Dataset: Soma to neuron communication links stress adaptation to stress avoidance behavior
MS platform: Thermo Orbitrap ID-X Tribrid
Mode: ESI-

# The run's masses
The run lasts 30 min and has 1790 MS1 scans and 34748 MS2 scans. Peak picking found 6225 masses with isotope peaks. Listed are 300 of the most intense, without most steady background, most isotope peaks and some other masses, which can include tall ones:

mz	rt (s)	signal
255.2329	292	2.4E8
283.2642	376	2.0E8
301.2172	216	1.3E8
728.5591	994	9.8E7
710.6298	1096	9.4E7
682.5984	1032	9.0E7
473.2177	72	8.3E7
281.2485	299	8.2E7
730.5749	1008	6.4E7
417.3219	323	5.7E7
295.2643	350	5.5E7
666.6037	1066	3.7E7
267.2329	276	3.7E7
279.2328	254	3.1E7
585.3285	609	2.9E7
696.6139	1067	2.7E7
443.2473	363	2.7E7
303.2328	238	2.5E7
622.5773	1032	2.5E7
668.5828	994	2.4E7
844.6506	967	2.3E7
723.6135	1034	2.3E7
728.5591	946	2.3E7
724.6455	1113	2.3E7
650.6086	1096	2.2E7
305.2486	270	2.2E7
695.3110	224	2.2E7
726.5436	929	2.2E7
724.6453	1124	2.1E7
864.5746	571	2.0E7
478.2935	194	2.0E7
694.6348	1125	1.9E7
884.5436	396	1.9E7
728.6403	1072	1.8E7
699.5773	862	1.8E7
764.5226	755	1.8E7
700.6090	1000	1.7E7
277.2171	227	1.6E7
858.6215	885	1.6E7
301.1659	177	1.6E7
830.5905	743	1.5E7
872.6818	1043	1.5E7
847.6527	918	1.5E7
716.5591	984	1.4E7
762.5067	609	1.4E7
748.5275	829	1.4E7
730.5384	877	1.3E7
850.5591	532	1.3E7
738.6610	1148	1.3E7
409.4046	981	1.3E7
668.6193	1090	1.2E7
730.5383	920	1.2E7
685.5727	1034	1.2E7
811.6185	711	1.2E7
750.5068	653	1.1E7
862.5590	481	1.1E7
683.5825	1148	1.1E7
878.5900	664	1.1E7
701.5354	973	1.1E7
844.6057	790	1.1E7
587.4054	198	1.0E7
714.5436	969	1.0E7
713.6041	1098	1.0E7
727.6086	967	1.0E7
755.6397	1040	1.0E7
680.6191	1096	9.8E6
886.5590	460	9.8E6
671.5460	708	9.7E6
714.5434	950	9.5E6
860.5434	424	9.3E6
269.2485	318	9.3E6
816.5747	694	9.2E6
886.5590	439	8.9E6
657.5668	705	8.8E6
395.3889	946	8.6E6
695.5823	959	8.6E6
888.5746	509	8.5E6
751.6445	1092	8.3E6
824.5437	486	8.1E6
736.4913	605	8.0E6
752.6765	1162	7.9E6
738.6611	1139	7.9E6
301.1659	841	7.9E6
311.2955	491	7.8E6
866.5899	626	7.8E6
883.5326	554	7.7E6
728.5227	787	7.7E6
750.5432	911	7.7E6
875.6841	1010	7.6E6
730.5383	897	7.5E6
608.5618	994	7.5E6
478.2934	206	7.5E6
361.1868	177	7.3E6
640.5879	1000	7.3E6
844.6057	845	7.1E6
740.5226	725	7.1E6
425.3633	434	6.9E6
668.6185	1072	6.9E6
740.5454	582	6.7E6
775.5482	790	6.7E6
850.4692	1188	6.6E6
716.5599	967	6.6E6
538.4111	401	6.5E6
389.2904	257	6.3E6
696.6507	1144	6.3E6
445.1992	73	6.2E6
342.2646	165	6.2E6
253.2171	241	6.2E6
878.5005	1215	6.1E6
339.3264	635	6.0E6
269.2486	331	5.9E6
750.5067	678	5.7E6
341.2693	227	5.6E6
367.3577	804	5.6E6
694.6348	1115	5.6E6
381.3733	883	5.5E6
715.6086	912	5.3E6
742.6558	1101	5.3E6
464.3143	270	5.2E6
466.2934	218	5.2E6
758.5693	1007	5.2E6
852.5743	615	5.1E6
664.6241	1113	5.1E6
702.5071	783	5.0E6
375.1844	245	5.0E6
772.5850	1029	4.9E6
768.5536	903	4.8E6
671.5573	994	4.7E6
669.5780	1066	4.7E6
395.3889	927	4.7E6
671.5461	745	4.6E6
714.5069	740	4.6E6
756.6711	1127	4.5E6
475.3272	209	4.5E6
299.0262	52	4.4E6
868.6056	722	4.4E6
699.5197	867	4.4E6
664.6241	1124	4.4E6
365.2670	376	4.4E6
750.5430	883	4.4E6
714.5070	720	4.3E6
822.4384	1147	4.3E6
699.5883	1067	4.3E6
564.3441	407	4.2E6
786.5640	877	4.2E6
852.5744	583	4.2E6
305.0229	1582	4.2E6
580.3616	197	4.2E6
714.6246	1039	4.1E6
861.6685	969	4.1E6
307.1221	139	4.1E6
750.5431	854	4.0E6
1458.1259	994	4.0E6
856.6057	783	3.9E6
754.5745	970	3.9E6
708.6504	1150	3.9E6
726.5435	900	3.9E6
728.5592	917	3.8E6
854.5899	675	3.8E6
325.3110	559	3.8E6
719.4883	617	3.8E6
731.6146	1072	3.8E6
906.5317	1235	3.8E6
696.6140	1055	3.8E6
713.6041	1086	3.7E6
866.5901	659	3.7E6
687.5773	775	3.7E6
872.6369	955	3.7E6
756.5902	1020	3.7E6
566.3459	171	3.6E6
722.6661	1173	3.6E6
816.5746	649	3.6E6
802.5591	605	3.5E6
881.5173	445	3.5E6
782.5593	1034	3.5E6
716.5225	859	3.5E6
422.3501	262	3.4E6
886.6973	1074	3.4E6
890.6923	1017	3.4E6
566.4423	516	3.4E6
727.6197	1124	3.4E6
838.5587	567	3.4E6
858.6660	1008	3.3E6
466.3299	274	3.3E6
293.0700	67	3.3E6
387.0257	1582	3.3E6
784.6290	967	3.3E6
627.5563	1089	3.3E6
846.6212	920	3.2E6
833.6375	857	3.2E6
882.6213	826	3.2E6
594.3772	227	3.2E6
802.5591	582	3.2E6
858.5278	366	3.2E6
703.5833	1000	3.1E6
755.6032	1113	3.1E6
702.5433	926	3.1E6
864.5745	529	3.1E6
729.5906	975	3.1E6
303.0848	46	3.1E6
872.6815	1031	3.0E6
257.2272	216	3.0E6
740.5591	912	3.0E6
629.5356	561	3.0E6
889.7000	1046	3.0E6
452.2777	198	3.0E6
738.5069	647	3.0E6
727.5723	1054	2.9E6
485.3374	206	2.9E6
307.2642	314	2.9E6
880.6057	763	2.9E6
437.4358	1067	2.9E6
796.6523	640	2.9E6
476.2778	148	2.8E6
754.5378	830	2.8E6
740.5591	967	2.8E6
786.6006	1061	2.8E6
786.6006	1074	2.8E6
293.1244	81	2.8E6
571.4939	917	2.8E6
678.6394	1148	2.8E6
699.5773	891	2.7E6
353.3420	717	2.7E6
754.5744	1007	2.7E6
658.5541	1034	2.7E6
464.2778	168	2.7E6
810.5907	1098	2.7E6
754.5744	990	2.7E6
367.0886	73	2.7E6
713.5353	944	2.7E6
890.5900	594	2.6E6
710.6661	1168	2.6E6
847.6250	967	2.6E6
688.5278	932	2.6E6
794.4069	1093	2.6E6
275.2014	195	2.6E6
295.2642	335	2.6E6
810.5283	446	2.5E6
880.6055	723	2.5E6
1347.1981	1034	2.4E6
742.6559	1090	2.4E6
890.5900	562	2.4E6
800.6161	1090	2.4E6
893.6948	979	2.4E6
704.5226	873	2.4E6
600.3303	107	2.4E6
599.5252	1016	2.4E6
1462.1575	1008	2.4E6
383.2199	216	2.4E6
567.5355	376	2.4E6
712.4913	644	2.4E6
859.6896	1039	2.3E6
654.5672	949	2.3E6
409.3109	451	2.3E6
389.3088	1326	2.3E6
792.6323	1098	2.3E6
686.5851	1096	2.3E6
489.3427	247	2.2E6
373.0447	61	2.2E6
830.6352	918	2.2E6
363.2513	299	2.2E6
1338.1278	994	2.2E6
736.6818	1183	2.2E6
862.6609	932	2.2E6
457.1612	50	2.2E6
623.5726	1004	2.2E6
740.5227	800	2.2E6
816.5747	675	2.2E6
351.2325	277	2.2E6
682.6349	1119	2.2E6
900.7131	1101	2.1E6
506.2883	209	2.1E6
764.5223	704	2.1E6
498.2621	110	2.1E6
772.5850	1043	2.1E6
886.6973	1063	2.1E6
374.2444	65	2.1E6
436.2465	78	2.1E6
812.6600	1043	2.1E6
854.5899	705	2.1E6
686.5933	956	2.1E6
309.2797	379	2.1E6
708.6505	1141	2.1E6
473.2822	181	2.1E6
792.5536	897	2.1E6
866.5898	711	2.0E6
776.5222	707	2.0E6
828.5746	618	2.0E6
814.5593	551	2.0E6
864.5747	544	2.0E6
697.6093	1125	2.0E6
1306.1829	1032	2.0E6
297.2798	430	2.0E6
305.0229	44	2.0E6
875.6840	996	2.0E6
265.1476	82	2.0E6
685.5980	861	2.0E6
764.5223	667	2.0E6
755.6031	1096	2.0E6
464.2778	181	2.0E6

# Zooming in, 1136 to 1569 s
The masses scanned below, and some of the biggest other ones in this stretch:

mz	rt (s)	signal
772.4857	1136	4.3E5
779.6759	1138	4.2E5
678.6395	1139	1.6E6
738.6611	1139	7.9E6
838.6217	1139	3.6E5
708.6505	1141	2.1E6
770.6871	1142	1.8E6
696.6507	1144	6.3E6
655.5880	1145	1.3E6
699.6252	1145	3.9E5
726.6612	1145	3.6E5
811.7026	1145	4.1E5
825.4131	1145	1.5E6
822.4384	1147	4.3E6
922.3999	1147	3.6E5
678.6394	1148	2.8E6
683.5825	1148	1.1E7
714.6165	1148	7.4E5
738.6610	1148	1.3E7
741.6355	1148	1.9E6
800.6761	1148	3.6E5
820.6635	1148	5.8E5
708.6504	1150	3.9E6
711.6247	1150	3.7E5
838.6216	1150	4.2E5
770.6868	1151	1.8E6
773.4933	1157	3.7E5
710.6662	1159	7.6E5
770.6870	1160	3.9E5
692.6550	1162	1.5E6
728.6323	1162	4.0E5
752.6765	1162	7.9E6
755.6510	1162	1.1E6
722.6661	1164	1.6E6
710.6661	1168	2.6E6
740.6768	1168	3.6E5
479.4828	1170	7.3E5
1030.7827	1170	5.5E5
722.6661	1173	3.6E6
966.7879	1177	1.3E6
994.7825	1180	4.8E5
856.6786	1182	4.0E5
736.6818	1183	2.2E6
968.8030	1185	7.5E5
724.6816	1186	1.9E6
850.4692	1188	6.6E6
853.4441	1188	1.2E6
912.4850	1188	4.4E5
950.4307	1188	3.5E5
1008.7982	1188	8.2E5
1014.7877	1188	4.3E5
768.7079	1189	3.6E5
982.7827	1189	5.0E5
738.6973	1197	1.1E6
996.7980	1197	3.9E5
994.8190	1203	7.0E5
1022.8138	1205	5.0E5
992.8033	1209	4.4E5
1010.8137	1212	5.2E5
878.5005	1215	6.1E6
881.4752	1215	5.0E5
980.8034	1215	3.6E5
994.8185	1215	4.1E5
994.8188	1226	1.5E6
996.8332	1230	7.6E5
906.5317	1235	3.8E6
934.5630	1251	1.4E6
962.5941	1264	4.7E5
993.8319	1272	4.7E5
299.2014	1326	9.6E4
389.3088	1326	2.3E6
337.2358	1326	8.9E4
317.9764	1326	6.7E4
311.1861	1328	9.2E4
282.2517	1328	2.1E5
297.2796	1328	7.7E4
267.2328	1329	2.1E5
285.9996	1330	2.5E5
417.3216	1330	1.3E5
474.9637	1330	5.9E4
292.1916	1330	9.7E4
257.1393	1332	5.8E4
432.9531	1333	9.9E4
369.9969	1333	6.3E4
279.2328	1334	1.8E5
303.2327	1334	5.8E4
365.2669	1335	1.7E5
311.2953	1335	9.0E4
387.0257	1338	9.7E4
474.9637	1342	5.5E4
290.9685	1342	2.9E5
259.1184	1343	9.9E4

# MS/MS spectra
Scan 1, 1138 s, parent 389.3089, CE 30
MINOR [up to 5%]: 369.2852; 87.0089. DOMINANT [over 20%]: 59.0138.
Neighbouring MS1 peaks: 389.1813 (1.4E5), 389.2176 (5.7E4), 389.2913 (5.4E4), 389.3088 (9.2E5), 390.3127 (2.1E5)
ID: Tentative composition C22H45O3S-. A better scan would help confirm this.
Peak assignments:
  59.0138 C2H3O2-

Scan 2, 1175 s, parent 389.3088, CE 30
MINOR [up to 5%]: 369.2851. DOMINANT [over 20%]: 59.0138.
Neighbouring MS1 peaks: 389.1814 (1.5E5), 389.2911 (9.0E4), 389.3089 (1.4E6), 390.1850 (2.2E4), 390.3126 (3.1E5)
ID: Formula candidates: C22H45O3S-, score 0.49.

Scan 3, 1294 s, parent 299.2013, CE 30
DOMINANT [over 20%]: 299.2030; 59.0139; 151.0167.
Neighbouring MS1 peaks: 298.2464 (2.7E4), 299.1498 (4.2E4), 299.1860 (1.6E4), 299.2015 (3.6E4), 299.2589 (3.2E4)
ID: The ion is C20H27O2-. A better scan would help confirm this. The spectrum may be mixed.
Peak assignments:
  299.2030 precursor
  59.0139 C2H3O2-

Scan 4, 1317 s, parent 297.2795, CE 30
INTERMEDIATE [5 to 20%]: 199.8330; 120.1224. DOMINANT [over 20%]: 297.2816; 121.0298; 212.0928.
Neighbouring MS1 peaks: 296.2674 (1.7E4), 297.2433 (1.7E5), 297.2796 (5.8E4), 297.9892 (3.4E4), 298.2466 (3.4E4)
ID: The ion is C19H37O2-. The spectrum may be mixed.

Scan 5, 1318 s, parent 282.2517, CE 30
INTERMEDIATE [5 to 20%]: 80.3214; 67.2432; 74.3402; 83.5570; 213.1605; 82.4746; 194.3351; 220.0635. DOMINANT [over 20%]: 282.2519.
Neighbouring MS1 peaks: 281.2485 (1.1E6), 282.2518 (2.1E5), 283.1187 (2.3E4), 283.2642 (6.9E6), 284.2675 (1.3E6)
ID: Tentative composition C18H33O2-. The selected precursor is its M+1 isotope peak.

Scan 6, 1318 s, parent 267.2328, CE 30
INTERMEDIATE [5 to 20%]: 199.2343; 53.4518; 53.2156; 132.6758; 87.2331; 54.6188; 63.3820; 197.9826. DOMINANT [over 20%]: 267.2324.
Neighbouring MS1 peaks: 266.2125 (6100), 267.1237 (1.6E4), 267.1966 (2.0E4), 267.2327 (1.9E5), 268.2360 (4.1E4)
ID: Tentative composition C17H31O2-. A better scan would help confirm this.

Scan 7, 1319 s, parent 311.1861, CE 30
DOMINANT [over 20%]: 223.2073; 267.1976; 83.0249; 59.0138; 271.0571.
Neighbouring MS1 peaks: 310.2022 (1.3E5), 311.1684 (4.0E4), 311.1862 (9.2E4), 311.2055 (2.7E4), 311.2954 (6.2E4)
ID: C17H27O5-; most likely C17H28O5 as [M-H]-. No structure assigned. The spectrum may be mixed.
Peak assignments:
  223.2073 C15H27O- loss of C2O4
  59.0138 C2H3O2-
Chance of each structure for C17H28O5 [M-H]-:
  COC(C)(C)CCCC(C)CC=C(C(=O)O)C(C)=CC(=O)O 0.48
  5-oxo-2-(1-oxododecan-2-yl)oxolane-2-carboxylic acid, CCCCCCCCCCC(C=O)C1(C(=O)O)CCC(=O)O1 0.10
  none of these 0.42

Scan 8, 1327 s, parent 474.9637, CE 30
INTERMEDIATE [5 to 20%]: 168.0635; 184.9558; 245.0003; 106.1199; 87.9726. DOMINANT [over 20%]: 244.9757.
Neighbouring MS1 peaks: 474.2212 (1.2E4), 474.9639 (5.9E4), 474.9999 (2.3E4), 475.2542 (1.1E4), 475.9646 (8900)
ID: Likely inorganic or metal-containing ion.

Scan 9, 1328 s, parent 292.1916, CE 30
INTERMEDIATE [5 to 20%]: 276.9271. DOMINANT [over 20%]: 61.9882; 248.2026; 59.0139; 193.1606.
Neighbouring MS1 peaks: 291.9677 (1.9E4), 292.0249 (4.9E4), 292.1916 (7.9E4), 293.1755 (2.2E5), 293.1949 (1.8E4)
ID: Tentative composition C17H26NO3-. This ion alone may not settle the call. The spectrum may be mixed.
Peak assignments:
  248.2026 C16H26NO- loss of CO2
  193.1606 C13H21O- loss of C4H5NO2
  59.0139 C2H3O2-

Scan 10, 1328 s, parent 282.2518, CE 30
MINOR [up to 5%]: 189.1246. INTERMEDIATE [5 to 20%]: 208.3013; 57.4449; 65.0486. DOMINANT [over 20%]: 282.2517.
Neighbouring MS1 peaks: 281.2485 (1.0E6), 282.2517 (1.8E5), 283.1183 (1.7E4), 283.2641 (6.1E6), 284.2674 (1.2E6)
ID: Tentative composition C18H33O2-. The selected precursor is its M+1 isotope peak.

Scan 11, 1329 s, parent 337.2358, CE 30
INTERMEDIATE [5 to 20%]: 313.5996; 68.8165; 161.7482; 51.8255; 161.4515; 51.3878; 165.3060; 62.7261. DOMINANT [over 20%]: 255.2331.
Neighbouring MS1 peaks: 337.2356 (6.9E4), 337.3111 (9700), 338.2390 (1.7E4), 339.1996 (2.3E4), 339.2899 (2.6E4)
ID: Tentative composition C18H34NaO4-. This ion alone may not settle the call.
Peak assignments:
  255.2331 C16H31O2- loss of C2H3NaO2

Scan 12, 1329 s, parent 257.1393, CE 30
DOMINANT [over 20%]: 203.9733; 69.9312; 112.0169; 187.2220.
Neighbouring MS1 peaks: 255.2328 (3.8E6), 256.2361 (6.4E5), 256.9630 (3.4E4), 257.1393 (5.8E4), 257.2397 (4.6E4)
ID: Tentative composition C13H21O5-. A better scan would help confirm this. The spectrum may be mixed.

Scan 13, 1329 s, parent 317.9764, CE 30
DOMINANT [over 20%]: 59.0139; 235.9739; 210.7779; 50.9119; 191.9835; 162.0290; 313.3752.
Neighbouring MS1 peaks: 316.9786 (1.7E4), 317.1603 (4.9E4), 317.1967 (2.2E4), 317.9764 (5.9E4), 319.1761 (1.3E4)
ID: Likely salt cluster ion: C6H11NO8PNaK-. A better scan would help confirm this.

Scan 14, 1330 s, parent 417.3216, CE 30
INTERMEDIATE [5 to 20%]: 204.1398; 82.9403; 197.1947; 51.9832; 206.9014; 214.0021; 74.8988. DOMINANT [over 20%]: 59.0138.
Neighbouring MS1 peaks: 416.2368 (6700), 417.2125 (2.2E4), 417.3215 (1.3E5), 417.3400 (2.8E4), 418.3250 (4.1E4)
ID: Tentative composition C23H45O6-.
Peak assignments:
  59.0138 C2H3O2-

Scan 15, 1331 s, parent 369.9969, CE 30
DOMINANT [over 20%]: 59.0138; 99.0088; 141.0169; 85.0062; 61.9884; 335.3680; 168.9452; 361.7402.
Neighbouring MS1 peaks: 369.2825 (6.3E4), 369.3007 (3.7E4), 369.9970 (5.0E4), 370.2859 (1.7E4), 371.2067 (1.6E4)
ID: Not annotated. The spectrum may be mixed.

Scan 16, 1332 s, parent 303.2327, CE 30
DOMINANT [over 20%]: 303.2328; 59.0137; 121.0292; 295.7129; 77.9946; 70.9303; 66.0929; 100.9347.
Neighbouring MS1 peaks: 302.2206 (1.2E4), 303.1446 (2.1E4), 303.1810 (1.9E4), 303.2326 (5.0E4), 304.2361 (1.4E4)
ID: The ion is C20H31O2-. A better scan would help confirm this. The spectrum may be mixed.

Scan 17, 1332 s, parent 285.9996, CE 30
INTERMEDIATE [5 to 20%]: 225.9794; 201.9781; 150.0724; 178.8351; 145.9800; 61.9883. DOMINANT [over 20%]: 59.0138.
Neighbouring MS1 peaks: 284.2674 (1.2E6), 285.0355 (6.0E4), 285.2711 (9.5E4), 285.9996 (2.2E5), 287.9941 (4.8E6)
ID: Formula candidates: C5H10N3O7P2-, score 0.20; C6H10ClN3O6P-, score 0.18; C7H10Cl2N3O5-, score 0.16. Mass differences fit C2H4O2 to 225.9794.

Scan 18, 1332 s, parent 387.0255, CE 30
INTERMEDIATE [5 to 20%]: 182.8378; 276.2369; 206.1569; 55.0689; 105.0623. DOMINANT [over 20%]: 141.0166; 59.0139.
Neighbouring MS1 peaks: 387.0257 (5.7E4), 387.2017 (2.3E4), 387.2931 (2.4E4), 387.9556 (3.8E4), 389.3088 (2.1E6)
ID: Likely salt cluster ion: C10H15O10Na4-. A better scan would help confirm this. The spectrum may be mixed.

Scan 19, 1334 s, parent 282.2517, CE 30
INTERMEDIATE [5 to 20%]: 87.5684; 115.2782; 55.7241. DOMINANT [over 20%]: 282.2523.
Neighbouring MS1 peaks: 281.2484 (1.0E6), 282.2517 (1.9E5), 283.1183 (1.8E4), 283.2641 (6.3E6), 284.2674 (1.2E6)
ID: Tentative composition C18H33O2-. The selected precursor is its M+1 isotope peak.

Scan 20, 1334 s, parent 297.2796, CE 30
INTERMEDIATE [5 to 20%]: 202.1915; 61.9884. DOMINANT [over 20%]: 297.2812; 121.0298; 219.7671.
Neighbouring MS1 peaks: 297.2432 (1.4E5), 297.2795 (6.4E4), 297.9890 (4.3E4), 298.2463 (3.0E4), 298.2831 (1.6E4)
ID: Tentative composition C19H37O2-. The spectrum may be mixed.

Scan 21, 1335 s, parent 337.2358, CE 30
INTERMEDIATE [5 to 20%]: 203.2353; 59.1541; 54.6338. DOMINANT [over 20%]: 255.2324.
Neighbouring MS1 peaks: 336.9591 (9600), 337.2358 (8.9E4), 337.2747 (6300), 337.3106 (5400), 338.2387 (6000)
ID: Tentative composition C18H34NaO4-. This ion alone may not settle the call.
Peak assignments:
  255.2324 C16H31O2- loss of C2H3NaO2

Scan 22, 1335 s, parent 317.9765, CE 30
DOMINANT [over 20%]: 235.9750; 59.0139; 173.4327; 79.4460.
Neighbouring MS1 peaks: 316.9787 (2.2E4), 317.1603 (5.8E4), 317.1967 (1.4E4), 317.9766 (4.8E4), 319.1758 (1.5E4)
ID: Likely salt cluster ion: C6H11NO8PNaK-.

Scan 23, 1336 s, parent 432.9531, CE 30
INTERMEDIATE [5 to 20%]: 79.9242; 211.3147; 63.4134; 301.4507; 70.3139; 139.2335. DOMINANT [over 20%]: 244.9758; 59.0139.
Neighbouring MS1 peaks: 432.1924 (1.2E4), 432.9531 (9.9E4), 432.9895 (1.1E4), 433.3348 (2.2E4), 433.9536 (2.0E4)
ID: Likely inorganic or metal-containing ion. A better scan would help confirm this.

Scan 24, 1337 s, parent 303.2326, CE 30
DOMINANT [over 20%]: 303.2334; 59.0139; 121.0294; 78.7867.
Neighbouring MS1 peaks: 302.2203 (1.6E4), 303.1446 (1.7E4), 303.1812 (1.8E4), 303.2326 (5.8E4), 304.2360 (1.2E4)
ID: The ion is C20H31O2-. A better scan would help confirm this. The spectrum may be mixed.
Peak assignments:
  303.2334 precursor
  121.0294 C7H5O2- loss of C13H26
  59.0139 C2H3O2-

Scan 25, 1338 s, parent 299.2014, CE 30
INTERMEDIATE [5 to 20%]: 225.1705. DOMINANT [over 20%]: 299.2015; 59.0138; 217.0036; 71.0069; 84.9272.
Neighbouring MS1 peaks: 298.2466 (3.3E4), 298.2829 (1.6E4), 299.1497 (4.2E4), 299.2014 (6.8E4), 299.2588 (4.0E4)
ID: Tentative composition C20H27O2-. A better scan would help confirm this. The spectrum may be mixed.

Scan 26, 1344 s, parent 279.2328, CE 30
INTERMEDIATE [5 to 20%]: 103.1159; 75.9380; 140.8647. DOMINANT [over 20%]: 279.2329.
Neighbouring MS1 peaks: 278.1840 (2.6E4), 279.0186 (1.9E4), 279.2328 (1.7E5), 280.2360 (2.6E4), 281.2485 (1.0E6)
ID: The ion is C18H31O2-. A better scan would help confirm this.

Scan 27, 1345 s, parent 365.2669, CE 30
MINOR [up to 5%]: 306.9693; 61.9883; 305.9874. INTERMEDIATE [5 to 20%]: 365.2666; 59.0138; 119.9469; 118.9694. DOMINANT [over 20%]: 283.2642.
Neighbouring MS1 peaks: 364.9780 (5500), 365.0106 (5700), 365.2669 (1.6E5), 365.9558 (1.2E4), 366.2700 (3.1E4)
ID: Tentative composition C20H38NaO4-. This ion alone may not settle the call.
Peak assignments:
  365.2666 precursor
  283.2642 C18H35O2- loss of C2H3NaO2
  59.0138 C2H3O2-

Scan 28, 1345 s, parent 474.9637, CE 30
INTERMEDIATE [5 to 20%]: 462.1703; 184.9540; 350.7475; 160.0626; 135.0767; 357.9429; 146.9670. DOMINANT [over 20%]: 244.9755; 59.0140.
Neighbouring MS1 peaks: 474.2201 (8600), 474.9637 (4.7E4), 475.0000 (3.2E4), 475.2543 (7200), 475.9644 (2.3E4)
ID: Likely inorganic or metal-containing ion. A better scan would help confirm this. The spectrum may be mixed.

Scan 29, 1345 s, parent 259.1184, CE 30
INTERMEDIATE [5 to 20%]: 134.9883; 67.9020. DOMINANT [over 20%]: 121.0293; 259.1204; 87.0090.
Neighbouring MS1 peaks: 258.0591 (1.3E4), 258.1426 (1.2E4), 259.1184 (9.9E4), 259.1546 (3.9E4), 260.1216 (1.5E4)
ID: Tentative composition C12H19O6-.
Peak assignments:
  259.1204 precursor
  121.0293 C7H5O2-
  87.0090 C3H3O3- loss of C9H16O3

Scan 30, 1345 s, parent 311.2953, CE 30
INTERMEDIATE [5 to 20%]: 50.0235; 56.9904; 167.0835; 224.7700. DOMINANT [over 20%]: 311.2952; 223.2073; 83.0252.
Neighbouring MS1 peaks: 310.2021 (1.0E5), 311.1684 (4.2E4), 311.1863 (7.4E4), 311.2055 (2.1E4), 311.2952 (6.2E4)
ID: Tentative composition C20H39O2-. The spectrum may be mixed.

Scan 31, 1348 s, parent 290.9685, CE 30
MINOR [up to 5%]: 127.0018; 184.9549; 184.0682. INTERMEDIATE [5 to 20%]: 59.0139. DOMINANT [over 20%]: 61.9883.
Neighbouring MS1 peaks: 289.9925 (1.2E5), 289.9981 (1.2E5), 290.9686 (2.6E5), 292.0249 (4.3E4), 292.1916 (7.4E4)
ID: Formula candidates: C8H5Cl2N4O4-, score 0.14.

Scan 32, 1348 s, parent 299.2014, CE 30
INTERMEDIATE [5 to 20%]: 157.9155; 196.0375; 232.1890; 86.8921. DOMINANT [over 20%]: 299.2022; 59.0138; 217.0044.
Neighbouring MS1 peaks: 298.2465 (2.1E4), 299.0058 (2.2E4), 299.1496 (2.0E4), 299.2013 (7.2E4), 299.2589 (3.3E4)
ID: Tentative composition C20H27O2-. A better scan would help confirm this. The spectrum may be mixed.

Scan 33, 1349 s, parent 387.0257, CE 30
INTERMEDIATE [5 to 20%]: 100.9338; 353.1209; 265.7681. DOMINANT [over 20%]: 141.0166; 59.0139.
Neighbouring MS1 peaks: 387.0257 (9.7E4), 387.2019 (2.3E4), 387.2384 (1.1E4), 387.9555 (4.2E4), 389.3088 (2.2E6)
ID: Likely salt cluster ion: C10H15O10Na4-.

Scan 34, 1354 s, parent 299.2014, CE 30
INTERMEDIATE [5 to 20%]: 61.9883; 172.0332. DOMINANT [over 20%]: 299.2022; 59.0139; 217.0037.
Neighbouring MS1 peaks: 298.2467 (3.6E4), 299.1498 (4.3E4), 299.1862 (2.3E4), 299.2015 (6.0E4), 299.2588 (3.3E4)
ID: Tentative composition C20H27O2-. A better scan would help confirm this. The spectrum may be mixed.

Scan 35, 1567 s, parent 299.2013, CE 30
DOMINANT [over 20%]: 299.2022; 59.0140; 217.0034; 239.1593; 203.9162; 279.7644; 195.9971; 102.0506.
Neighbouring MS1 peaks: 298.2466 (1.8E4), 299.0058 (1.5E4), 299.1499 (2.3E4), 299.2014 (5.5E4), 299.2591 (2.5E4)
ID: Tentative composition C20H27O2-. A better scan would help confirm this. The spectrum may be mixed.

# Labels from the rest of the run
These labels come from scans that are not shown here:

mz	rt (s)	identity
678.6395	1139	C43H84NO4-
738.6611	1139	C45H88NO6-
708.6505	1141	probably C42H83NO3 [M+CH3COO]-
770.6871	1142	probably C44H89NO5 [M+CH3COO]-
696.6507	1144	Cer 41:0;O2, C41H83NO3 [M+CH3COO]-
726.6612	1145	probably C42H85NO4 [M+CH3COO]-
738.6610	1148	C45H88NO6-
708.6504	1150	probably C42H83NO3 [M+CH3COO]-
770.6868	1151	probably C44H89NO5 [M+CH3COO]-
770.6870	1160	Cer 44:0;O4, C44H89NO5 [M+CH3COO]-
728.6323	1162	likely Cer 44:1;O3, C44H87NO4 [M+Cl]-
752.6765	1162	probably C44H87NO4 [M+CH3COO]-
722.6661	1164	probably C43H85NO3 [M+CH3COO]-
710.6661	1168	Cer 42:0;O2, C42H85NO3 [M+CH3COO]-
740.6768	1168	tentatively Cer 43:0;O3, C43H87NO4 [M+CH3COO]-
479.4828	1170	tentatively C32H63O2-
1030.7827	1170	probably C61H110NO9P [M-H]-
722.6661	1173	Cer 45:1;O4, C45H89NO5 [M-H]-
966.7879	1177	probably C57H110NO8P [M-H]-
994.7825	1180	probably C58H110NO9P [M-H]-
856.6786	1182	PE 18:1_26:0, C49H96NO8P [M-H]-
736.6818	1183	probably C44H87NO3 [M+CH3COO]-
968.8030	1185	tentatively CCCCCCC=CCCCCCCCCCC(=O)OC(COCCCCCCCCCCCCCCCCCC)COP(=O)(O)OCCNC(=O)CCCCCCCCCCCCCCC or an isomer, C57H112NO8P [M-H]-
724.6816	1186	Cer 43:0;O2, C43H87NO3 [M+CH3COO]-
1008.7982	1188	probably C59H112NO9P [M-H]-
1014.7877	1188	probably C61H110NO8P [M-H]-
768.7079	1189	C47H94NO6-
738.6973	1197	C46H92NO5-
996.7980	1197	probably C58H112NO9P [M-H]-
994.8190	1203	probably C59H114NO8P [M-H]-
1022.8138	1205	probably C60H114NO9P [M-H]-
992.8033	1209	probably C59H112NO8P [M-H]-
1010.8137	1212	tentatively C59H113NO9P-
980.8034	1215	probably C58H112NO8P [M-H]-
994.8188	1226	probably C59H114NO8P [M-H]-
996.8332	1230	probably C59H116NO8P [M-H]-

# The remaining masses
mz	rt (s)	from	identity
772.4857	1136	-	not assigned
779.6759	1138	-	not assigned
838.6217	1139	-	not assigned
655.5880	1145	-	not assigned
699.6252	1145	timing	probably [M+NO3]- of the molecule that gives 696.6507 (Cer 41:0;O2)
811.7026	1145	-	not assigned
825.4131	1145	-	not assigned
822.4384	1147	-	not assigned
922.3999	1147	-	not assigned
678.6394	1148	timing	probably [M-H]- of the molecule that gives 738.6610 (C43H85NO4)
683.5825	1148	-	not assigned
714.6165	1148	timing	probably [M+Cl]- of the molecule that gives 738.6610 (C43H85NO4)
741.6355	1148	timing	probably [M+NO3]- of the molecule that gives 738.6610 (C43H85NO4)
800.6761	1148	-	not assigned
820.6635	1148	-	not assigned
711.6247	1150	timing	probably [M+NO3]- of the molecule that gives 708.6504 (C42H83NO3)
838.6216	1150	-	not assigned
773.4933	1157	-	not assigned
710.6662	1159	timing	probably [M-H]- of the molecule that gives 770.6870 (Cer 44:0;O4)
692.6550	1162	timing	probably [M-H]- of the molecule that gives 728.6323 (likely Cer 44:1;O3)
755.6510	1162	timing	probably [M+NO3]- of the molecule that gives 728.6323 (likely Cer 44:1;O3)
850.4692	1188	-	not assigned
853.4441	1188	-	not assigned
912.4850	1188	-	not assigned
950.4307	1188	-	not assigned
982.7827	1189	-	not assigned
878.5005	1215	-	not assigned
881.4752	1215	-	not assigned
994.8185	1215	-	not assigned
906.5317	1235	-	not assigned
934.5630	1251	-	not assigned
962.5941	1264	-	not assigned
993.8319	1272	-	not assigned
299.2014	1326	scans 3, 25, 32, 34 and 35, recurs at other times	probably C20H27O2- (the spectrum may be mixed) (perhaps background, or a peak's tail)
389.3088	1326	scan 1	tentatively C22H45O3S-
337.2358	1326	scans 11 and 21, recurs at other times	tentatively C18H34NaO4- (perhaps background, or a peak's tail)
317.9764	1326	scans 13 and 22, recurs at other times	probably a salt cluster ion (perhaps background, or a peak's tail)
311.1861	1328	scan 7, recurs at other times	probably C17H28O5 [M-H]- (the spectrum may be mixed) (perhaps background, or a peak's tail)
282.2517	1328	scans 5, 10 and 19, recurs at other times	perhaps an isotope peak of C18H33O2- (perhaps background, or a peak's tail)
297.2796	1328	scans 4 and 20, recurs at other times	probably C19H37O2- (the spectrum may be mixed) (perhaps background, or a peak's tail)
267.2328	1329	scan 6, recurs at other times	tentatively C17H31O2- (perhaps background, or a peak's tail)
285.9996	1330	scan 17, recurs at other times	not assigned (perhaps background, or a peak's tail)
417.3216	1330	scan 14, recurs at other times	tentatively C23H45O6- (perhaps background, or a peak's tail)
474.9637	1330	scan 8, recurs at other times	probably an inorganic or metal-containing ion (perhaps background, or a peak's tail)
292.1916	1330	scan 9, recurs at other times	tentatively C17H26NO3- (the spectrum may be mixed) (perhaps background, or a peak's tail)
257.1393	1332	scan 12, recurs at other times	tentatively C13H21O5- (the spectrum may be mixed) (perhaps background, or a peak's tail)
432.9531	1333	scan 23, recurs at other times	probably an inorganic or metal-containing ion (perhaps background, or a peak's tail)
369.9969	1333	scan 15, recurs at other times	not assigned (perhaps background, or a peak's tail)
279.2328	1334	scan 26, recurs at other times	probably C18H31O2- (perhaps background, or a peak's tail)
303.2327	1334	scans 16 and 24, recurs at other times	probably C20H31O2- (the spectrum may be mixed) (perhaps background, or a peak's tail)
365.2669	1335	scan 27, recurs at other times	tentatively C20H38NaO4- (perhaps background, or a peak's tail)
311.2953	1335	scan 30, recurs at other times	tentatively C20H39O2- (the spectrum may be mixed) (perhaps background, or a peak's tail)
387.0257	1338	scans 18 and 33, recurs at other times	probably a salt cluster ion (perhaps background, or a peak's tail)
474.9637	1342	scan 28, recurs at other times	probably an inorganic or metal-containing ion (perhaps background, or a peak's tail)
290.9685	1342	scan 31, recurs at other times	not assigned (perhaps background, or a peak's tail)
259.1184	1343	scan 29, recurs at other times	tentatively C12H19O6- (perhaps background, or a peak's tail)

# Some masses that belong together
- At 1144 s, 2 masses probably come from one molecule, Cer 41:0;O2 (C41H83NO3): 696.6507 [M+CH3COO]- and 699.6252 [M+NO3]-.
- At 1148 s, 4 masses probably come from one molecule, C43H85NO4: 738.6610 [M+CH3COO]-, 678.6394 [M-H]-, 714.6165 [M+Cl]- and 741.6355 [M+NO3]-.
- At 1150 s, 2 masses probably come from one molecule, C42H83NO3: 708.6504 [M+CH3COO]- and 711.6247 [M+NO3]-.
- At 1160 s, 2 masses probably come from one molecule, Cer 44:0;O4 (C44H89NO5): 770.6870 [M+CH3COO]- and 710.6662 [M-H]-.
- At 1162 s, 3 masses probably come from one molecule, likely Cer 44:1;O3 (C44H87NO4): 728.6323 [M+Cl]-, 692.6550 [M-H]- and 755.6510 [M+NO3]-.